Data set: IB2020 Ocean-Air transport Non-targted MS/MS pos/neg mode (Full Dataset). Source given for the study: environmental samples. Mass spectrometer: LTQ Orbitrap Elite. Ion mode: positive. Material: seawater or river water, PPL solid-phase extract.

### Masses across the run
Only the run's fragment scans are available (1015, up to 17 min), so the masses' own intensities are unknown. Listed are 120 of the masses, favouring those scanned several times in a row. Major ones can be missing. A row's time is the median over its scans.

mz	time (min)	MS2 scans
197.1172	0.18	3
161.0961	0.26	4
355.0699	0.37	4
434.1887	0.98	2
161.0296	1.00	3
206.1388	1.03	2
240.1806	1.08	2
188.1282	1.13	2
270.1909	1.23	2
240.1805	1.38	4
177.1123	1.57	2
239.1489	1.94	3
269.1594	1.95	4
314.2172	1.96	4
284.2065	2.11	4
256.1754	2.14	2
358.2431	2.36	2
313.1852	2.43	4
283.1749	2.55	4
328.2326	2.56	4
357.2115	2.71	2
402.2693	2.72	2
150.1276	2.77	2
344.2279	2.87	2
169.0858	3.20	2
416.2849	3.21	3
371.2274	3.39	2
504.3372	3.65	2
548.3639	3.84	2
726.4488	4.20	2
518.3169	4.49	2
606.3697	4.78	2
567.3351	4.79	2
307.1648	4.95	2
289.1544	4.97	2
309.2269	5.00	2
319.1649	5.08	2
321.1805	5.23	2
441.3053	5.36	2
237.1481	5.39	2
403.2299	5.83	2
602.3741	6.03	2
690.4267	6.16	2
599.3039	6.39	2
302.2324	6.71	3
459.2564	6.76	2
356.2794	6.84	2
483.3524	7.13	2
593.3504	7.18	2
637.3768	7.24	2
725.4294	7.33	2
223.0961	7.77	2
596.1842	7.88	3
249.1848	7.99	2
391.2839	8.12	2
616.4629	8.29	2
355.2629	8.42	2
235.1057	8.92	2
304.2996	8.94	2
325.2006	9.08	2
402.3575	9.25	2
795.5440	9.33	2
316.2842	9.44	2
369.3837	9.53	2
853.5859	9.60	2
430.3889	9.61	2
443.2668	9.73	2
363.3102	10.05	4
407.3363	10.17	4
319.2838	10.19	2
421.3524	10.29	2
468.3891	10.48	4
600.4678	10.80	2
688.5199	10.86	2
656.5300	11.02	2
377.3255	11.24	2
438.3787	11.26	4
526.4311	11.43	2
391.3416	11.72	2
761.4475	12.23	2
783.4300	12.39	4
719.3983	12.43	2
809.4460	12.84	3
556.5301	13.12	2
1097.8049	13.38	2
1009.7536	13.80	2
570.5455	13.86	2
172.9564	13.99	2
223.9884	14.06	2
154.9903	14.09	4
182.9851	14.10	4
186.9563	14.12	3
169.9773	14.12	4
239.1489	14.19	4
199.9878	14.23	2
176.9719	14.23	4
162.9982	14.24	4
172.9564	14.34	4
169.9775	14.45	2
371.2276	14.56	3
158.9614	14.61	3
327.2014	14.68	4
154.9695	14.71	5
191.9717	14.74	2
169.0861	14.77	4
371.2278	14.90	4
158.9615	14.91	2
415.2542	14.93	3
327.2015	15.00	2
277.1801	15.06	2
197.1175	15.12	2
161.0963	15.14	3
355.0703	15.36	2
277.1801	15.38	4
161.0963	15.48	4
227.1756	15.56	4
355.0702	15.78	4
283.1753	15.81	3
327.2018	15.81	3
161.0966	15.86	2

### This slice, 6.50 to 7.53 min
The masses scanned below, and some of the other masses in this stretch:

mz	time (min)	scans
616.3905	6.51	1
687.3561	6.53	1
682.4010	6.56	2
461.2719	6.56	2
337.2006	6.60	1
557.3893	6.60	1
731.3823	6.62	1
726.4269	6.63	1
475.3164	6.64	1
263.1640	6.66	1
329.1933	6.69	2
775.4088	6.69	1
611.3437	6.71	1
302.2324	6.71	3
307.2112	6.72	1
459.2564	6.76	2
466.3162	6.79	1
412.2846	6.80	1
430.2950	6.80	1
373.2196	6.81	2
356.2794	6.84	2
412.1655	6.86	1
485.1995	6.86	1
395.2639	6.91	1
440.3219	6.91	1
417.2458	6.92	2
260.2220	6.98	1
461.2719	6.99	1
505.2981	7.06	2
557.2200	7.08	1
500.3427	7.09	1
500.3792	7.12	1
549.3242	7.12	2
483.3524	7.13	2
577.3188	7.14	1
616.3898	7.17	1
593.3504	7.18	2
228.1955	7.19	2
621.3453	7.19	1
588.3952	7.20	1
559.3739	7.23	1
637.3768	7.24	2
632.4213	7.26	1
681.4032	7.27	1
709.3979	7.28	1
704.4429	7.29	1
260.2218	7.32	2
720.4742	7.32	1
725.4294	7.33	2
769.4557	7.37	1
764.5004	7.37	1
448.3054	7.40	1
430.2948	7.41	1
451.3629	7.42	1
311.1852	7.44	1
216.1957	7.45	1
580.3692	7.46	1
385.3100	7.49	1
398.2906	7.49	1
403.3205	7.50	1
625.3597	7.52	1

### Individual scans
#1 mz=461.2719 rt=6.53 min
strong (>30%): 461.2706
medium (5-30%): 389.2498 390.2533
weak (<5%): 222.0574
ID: Ion C21H42NaO9+, likely [M+Na]+ of C21H42O9; structure open. This scan alone may not settle the call.
Assigned peaks:
  389.2498 C18H38NaO7+
  461.2706 precursor
Candidates for C21H42O9 [M+Na]+, with the chance of each:
  CCCCCCOCCOCCOCCOCCOCCOCCOCCC(=O)O 42%
  CC(O)COC(C)COC(C)COC(C)COC(C)COC(C)COCCC(=O)O 6%
  other 52%

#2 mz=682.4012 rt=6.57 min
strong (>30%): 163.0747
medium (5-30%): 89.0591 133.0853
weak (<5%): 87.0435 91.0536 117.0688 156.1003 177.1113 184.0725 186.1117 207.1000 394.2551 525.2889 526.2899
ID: Small ions: 89.0591 C4H9O2+.

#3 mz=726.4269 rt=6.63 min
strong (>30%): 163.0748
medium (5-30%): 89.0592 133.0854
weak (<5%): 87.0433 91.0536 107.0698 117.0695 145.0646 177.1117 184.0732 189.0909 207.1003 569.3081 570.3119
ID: Ion formula probably C32H65NNaO15+. Another ion of the same compound would help confirm this.
Assigned peaks:
  89.0592 C4H9O2+
  163.0748 C10H11O2+

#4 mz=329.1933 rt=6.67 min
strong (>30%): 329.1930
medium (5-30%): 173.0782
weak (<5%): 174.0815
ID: Ion formula probably C15H30NaO6+.
Assigned peaks:
  173.0782 C6H14NaO4+
  329.1930 precursor

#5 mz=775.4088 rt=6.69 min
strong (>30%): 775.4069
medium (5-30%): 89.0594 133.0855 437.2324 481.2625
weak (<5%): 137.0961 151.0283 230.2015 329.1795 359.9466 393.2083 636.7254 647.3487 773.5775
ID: Small ions: 89.0594 C4H9O2+.

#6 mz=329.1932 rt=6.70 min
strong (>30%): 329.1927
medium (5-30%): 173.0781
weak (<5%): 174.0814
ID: Ion formula probably C15H30NaO6+.
Assigned peaks:
  173.0781 C6H14NaO4+
  329.1927 precursor

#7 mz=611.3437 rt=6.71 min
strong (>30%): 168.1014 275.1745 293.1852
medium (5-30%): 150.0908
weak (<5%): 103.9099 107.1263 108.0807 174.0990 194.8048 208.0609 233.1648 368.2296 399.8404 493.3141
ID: Ion C33H47N4O7+, likely [M+H]+ of C33H46N4O7; structure open. This scan alone may not settle the call.
Assigned peaks:
  150.0908 C9H12NO+
  168.1014 C9H14NO2+
  275.1745 C16H23N2O2+
  293.1852 C16H25N2O3+

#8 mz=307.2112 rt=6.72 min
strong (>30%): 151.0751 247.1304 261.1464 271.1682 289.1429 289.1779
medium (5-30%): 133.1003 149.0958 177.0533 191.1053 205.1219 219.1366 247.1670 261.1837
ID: Ion formula probably C15H31O6+. Another ion of the same compound would help confirm this.

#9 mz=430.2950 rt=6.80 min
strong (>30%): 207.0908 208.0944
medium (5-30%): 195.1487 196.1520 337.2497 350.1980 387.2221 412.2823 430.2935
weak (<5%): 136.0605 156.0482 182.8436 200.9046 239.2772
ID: The ion is C26H40NO4+. This scan alone may not settle the call.

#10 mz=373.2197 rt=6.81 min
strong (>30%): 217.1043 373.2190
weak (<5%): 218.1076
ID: Ion C17H34NaO7+, likely [M+Na]+ of C17H34O7; structure open.
Assigned peaks:
  217.1043 C8H18NaO5+
  373.2190 precursor

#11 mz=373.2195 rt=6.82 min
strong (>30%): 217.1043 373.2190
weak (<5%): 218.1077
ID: Ion C17H34NaO7+, likely [M+Na]+ of C17H34O7; structure open.
Assigned peaks:
  217.1043 C8H18NaO5+
  373.2190 precursor

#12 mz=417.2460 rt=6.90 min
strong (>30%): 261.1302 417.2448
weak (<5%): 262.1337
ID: Ion C19H38NaO8+, likely [M+Na]+ of C19H38O8; structure open.
Assigned peaks:
  261.1302 C10H22NaO6+
  417.2448 precursor

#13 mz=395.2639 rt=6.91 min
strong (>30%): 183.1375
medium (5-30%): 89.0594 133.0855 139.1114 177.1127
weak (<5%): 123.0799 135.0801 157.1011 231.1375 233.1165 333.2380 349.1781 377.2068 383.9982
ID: Comes out with scan 12, and together they fit one molecule, C19H38O8, as [M+Na]+ there and [M+H]+ here. So this ion is probably C19H39O8+.
Assigned peaks:
  89.0594 C4H9O2+
  135.0801 C9H11O+
  139.1114 C9H15O+
  183.1375 C11H19O2+

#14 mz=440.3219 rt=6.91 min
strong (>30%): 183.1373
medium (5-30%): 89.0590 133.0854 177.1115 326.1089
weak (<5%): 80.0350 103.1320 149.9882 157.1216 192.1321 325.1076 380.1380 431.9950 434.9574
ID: Ion C21H46NO8+, likely [M+NH4]+ of C21H42O8; structure open. Class: Organooxygen compounds. This scan alone may not settle the call.
Assigned peaks:
  89.0590 C4H9O2+
  177.1115 C8H17O4+
  183.1373 C11H19O2+
Candidates for C21H42O8 [M+NH4]+, with the chance of each:
  CC(O)COC(C)COC(C)COC(C)COC(C)COC(C)COCC1CO1 (in silico) 11%
  other 89%

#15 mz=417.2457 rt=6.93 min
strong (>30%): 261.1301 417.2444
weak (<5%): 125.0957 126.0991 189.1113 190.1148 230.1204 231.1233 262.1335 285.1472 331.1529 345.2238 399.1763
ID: Ion C19H38NaO8+, likely [M+Na]+ of C19H38O8; structure open.
Assigned peaks:
  261.1301 C10H22NaO6+
  345.2238 C16H34NaO6+
  417.2444 precursor

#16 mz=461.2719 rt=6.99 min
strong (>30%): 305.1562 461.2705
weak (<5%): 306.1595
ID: Ion formula probably C21H42NaO9+.
Assigned peaks:
  305.1562 C12H26NaO7+
  461.2705 precursor

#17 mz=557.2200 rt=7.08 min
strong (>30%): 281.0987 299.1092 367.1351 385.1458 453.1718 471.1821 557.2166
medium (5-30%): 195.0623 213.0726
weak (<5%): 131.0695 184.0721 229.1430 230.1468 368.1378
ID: [M+Na]+ of C24H38O13, probably CC(O)CC(=O)OC(C)CC(=O)OC(C)CC(=O)OC(C)CC(=O)OC(C)CC(=O)OC(C)CC(=O)O. Class: Carboxylic acids and derivatives.
Assigned peaks:
  195.0623 C8H12NaO4+
  213.0726 C8H14NaO5+
  281.0987 C12H18NaO6+
  299.1092 C12H20NaO7+
  367.1351 C16H24NaO8+
  385.1458 C16H26NaO9+
  453.1718 C20H30NaO10+
  471.1821 C20H32NaO11+
  557.2166 precursor
Candidates for C24H38O13 [M+Na]+, with the chance of each:
  CC(O)CC(=O)OC(C)CC(=O)OC(C)CC(=O)OC(C)CC(=O)OC(C)CC(=O)OC(C)CC(=O)O 79%
  other 21%

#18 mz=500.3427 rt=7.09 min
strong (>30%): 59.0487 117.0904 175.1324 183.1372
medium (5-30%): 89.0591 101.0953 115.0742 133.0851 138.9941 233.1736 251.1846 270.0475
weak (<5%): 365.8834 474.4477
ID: Ion C23H50NO10+, likely [M+NH4]+ of C23H46O10; structure open. This scan alone may not settle the call.
Assigned peaks:
  59.0487 C3H7O+
  89.0591 C4H9O2+
  101.0953 C6H13O+
  115.0742 C6H11O2+
  117.0904 C6H13O2+
  175.1324 C9H19O3+
  183.1372 C11H19O2+
  233.1736 C12H25O4+
  251.1846 C12H27O5+

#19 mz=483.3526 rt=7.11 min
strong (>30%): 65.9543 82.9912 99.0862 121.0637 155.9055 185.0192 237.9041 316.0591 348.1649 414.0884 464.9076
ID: The ion is C24H51O9+. This scan alone may not settle the call.

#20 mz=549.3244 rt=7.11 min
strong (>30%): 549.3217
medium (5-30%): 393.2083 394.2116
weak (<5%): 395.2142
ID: Ion C25H50NaO11+, likely [M+Na]+ of C25H50O11; structure open. Another ion of the same compound would help confirm this.
Assigned peaks:
  393.2083 C16H34NaO9+
  549.3217 precursor

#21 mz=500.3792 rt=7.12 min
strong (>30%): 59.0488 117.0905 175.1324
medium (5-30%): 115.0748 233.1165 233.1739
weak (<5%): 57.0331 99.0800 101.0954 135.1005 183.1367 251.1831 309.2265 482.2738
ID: [M+NH4]+ of C24H50O9, probably PPG (8), CC(O)COC(C)COC(C)COC(C)COC(C)COC(C)COC(C)COC(C)CO. Class: Organooxygen compounds.
Assigned peaks:
  59.0488 C3H7O+
  115.0748 C6H11O2+
  117.0905 C6H13O2+
  175.1324 C9H19O3+
  233.1165 C14H17O3+
  233.1739 C12H25O4+
Candidates for C24H50O9 [M+NH4]+, with the chance of each:
  PPG (8), CC(O)COC(C)COC(C)COC(C)COC(C)COC(C)COC(C)COC(C)CO 71%
  CC(O)COC(C)COC(C)COC(C)COCC(C)OCC(C)OCC(C)OCC(C)O 6%
  other 23%

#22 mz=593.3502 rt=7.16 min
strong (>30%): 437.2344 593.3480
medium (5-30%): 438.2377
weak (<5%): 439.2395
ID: Ion C27H54NaO12+, likely [M+Na]+ of C27H54O12; structure open. Another ion of the same compound would help confirm this.
Assigned peaks:
  437.2344 C18H38NaO10+
  593.3480 precursor

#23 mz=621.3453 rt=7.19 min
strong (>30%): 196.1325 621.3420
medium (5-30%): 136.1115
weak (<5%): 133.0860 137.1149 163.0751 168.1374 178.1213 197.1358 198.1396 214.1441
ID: The ion is C28H54NaO13+. Another ion of the same compound would help confirm this.

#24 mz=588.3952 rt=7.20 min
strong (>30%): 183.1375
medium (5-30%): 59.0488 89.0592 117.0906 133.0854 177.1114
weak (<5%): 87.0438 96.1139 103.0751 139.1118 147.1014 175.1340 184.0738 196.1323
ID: Comes out with scan 22, and the two masses fit one molecule, C27H54O12, as [M+Na]+ there and [M+NH4]+ here. That would make the ion C27H58NO12+.
Assigned peaks:
  59.0488 C3H7O+
  89.0592 C4H9O2+
  117.0906 C6H13O2+
  177.1114 C8H17O4+
  183.1375 C11H19O2+

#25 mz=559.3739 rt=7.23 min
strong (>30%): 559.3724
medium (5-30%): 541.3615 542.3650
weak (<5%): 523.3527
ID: Ion formula probably C32H51N2O6+.
Assigned peaks:
  541.3615 C32H49N2O5+
  559.3724 precursor
Candidates for C32H50N2O6 [M+H]+, with the chance of each:
  CC1CC(C)CC(C)C(O)C(C#N)=CC=CCC(C2CCCC2C(=O)N2CCOCC2)OC(=O)CC(O)C(C)C1 12%
  CC1(C)CC(C(CC(=O)O)NC(=O)CON=C2C=C3CCC4C(CCC5(C)C4CCC5(C)O)C3(C)CC2)CCO1 4%
  other 84%

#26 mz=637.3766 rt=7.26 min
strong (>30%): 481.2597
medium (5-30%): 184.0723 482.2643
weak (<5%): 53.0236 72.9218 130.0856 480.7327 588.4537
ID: Ion C29H58NaO13+, likely [M+Na]+ of C29H58O13; structure open. Another ion of the same compound would help confirm this.
Assigned peaks:
  481.2597 C20H42NaO11+

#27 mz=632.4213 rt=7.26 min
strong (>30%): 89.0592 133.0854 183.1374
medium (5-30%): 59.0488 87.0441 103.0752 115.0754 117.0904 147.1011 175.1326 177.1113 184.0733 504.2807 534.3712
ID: Comes out with scan 26, and together they fit one molecule, C29H58O13, as [M+Na]+ there and [M+NH4]+ here. The ion is then C29H62NO13+.
Assigned peaks:
  59.0488 C3H7O+
  87.0441 C4H7O2+
  89.0592 C4H9O2+
  103.0752 C5H11O2+
  115.0754 C6H11O2+
  117.0904 C6H13O2+
  147.1011 C7H15O3+
  175.1326 C9H19O3+
  177.1113 C8H17O4+
  183.1374 C11H19O2+

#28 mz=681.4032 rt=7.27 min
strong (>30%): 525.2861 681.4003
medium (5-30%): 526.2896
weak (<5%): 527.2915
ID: Ion C31H62NaO14+, likely [M+Na]+ of C31H62O14; structure open. Another ion of the same compound would help confirm this.
Assigned peaks:
  525.2861 C22H46NaO12+
  681.4003 precursor

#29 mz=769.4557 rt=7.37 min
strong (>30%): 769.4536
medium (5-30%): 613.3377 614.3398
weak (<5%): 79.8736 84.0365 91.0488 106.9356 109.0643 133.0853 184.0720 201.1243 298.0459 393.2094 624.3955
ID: Ion C35H70NaO16+, likely [M+Na]+ of C35H70O16; structure open. Another ion of the same compound would help confirm this.
Assigned peaks:
  109.0643 C7H9O+
  613.3377 C26H54NaO14+
  769.4536 precursor

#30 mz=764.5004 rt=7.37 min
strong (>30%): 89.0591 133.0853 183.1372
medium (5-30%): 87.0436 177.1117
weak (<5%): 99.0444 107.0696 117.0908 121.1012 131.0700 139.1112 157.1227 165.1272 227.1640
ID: Elutes with scan 29, and the two masses fit one molecule, C35H70O16, as [M+Na]+ there and [M+NH4]+ here. The ion is then C35H74NO16+.
Assigned peaks:
  87.0436 C4H7O2+
  89.0591 C4H9O2+
  139.1112 C9H15O+
  177.1117 C8H17O4+
  183.1372 C11H19O2+

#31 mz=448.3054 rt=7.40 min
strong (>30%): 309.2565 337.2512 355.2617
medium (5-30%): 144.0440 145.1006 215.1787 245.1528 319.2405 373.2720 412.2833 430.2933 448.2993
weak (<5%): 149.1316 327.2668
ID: The ion is C26H42NO5+. Class: Steroids and steroid derivatives.
Assigned peaks:
  144.0440 C9H6NO+
  145.1006 C11H13+
  149.1316 C11H17+
  215.1787 C16H23+
  245.1528 C16H21O2+
  309.2565 C23H33+
  319.2405 C24H31+
  327.2668 C23H35O+
  337.2512 C24H33O+
  355.2617 C24H35O2+
  373.2720 C24H37O3+
  412.2833 C26H38NO3+
  430.2933 C26H40NO4+
  448.2993 precursor

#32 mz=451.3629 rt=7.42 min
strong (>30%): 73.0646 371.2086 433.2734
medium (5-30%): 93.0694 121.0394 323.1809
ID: The ion is C24H51O7+. This scan alone may not settle the call.

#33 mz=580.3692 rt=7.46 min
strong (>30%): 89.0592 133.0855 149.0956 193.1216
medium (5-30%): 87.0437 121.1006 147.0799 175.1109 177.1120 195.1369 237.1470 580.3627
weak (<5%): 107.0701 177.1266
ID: Tentative formulas, best first: C28H54NO11+, score 0.78. Under C28H54NO11+: peaks explained: 237.1470 C14H21O3+, 195.1369 C12H19O2+, 193.1216 C12H17O2+, 177.1266 C12H17O+, 177.1120 C8H17O4+, 175.1109 C12H15O+, 149.0956 C10H13O+, 147.0799 C10H11O+, 121.1006 C9H13+, 107.0701 C4H11O3+, 89.0592 C4H9O2+, 87.0437 C4H7O2+.

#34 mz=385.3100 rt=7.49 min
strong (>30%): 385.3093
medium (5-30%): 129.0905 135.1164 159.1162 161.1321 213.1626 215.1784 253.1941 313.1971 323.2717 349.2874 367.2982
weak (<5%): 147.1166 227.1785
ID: The ion is C26H41O2+. Class: Steroids and steroid derivatives.
Assigned peaks:
  129.0905 C7H13O2+
  135.1164 C10H15+
  147.1166 C11H15+
  159.1162 C12H15+
  161.1321 C12H17+
  213.1626 C16H21+
  215.1784 C16H23+
  227.1785 C17H23+
  253.1941 C19H25+
  323.2717 C24H35+
  349.2874 C26H37+
  367.2982 C26H39O+
  385.3093 precursor

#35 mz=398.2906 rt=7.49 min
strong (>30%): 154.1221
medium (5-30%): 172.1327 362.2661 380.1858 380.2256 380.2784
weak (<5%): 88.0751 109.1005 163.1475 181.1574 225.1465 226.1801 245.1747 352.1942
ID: Ion C22H40NO5+, likely [M+H]+ of C22H39NO5; structure open. Class: Fatty Acyls.
Assigned peaks:
  154.1221 C9H16NO+
  172.1327 C9H18NO2+
  380.2784 C22H38NO4+
Candidates for C22H39NO5 [M+H]+, with the chance of each:
  O=C(O)CCCCCCCCCCCC(=O)NCC1(CC(=O)O)CCCCC1 (in silico) 10%
  other 90%

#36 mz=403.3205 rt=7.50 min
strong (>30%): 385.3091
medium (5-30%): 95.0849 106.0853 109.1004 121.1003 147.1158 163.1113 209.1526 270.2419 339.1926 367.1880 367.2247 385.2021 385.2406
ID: The ion is C26H43O3+.
Assigned peaks:
  95.0849 C7H11+
  109.1004 C8H13+
  121.1003 C9H13+
  147.1158 C11H15+
  163.1113 C11H15O+
  209.1526 C13H21O2+
  385.3091 C26H41O2+

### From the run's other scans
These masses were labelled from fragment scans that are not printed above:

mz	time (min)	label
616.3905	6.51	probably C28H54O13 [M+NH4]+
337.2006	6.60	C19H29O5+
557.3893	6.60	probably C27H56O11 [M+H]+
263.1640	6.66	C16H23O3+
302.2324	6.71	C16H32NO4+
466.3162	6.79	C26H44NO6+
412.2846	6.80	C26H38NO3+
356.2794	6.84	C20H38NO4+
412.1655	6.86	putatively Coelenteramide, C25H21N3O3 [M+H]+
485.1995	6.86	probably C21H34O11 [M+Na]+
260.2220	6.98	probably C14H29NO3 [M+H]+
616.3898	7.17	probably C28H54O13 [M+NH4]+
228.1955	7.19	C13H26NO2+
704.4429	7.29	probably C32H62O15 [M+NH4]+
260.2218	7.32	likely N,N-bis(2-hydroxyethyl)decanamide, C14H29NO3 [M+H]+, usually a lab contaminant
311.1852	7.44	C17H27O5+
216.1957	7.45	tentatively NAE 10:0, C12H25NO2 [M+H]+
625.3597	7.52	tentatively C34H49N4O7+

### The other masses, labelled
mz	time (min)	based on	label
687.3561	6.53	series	likely a PEG-type polymer or detergent, in a series 44.026 Da apart in neutral mass
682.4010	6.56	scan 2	unknown
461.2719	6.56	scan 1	probably C21H42O9 [M+Na]+, in a PEG-type series, so probably a contaminant
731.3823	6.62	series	likely a PEG-type polymer or detergent, in a series 44.026 Da apart in neutral mass
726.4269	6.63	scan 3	tentatively C32H65NNaO15+
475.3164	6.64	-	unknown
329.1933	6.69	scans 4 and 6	tentatively C15H30NaO6+, in a PEG-type series, so probably a contaminant
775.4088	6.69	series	likely a PEG-type polymer or detergent, in a series 44.026 Da apart in neutral mass
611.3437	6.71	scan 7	probably C33H46N4O7 [M+H]+
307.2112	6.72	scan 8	tentatively C15H31O6+
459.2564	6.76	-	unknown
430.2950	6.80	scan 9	probably C26H40NO4+
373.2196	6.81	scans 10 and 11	probably C17H34O7 [M+Na]+, in a PEG-type series, so probably a contaminant
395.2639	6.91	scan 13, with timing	probably [M+H]+ of the molecule that gives 417.2458 (C19H38O8), in a PEG-type series, so probably a contaminant
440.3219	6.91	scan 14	probably C21H42O8 [M+NH4]+
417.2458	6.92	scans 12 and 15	probably C19H38O8 [M+Na]+, in a PEG-type series, so probably a contaminant
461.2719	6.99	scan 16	tentatively C21H42NaO9+, in a PEG-type series, so probably a contaminant
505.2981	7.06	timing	probably [M+Na]+ of the molecule that gives 500.3427 (C23H46O10)
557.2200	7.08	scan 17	likely CC(O)CC(=O)OC(C)CC(=O)OC(C)CC(=O)OC(C)CC(=O)OC(C)CC(=O)OC(C)CC(=O)O, C24H38O13 [M+Na]+, usually a lab contaminant
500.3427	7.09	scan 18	probably C23H46O10 [M+NH4]+
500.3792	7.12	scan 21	likely PPG (8), C24H50O9 [M+NH4]+, usually a lab contaminant
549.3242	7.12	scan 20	probably C25H50O11 [M+Na]+, in a PEG-type series, so probably a contaminant
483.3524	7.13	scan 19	probably C24H51O9+
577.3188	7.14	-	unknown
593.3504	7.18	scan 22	probably C27H54O12 [M+Na]+, in a PEG-type series, so probably a contaminant
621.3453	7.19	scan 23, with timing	probably [M+Na]+ of the molecule that gives 616.3898 (C28H54O13)
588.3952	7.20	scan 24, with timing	probably [M+NH4]+ of the molecule that gives 593.3504 (C27H54O12), in a PEG-type series, so probably a contaminant
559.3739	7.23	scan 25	tentatively C32H51N2O6+
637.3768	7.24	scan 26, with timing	probably [M+Na]+ of the molecule that gives 632.4213 (C29H58O13)
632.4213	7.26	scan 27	probably C29H58O13 [M+NH4]+
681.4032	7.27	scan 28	probably C31H62O14 [M+Na]+, in a PEG-type series, so probably a contaminant
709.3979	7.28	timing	probably [M+Na]+ of the molecule that gives 704.4429 (C32H62O15)
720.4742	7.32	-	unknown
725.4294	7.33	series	likely a PEG-type polymer or detergent, in a series 44.026 Da apart in neutral mass
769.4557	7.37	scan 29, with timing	probably [M+Na]+ of the molecule that gives 764.5004 (C35H70O16)
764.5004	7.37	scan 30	probably C35H70O16 [M+NH4]+
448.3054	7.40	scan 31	C26H42NO5+
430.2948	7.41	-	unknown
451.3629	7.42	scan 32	probably C24H51O7+
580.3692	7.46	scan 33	unknown
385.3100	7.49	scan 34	C26H41O2+
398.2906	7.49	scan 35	probably C22H39NO5 [M+H]+
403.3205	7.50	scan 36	C26H43O3+

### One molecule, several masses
- At 6.92 min, 2 masses probably come from one molecule, C19H38O8, in a PEG-type series, so probably a contaminant: 417.2458 [M+Na]+ and 395.2639 [M+H]+.
- At 7.09 min, 2 masses probably come from one molecule, C23H46O10: 500.3427 [M+NH4]+ and 505.2981 [M+Na]+.
- At 7.17 min, 2 masses probably come from one molecule, C28H54O13: 616.3898 [M+NH4]+ and 621.3453 [M+Na]+.
- At 7.18 min, 2 masses probably come from one molecule, C27H54O12, in a PEG-type series, so probably a contaminant: 593.3504 [M+Na]+ and 588.3952 [M+NH4]+.
- At 7.26 min, 2 masses probably come from one molecule, C29H58O13: 632.4213 [M+NH4]+ and 637.3768 [M+Na]+.
- At 7.29 min, 2 masses probably come from one molecule, C32H62O15: 704.4429 [M+NH4]+ and 709.3979 [M+Na]+.
- At 7.37 min, 2 masses probably come from one molecule, C35H70O16: 764.5004 [M+NH4]+ and 769.4557 [M+Na]+.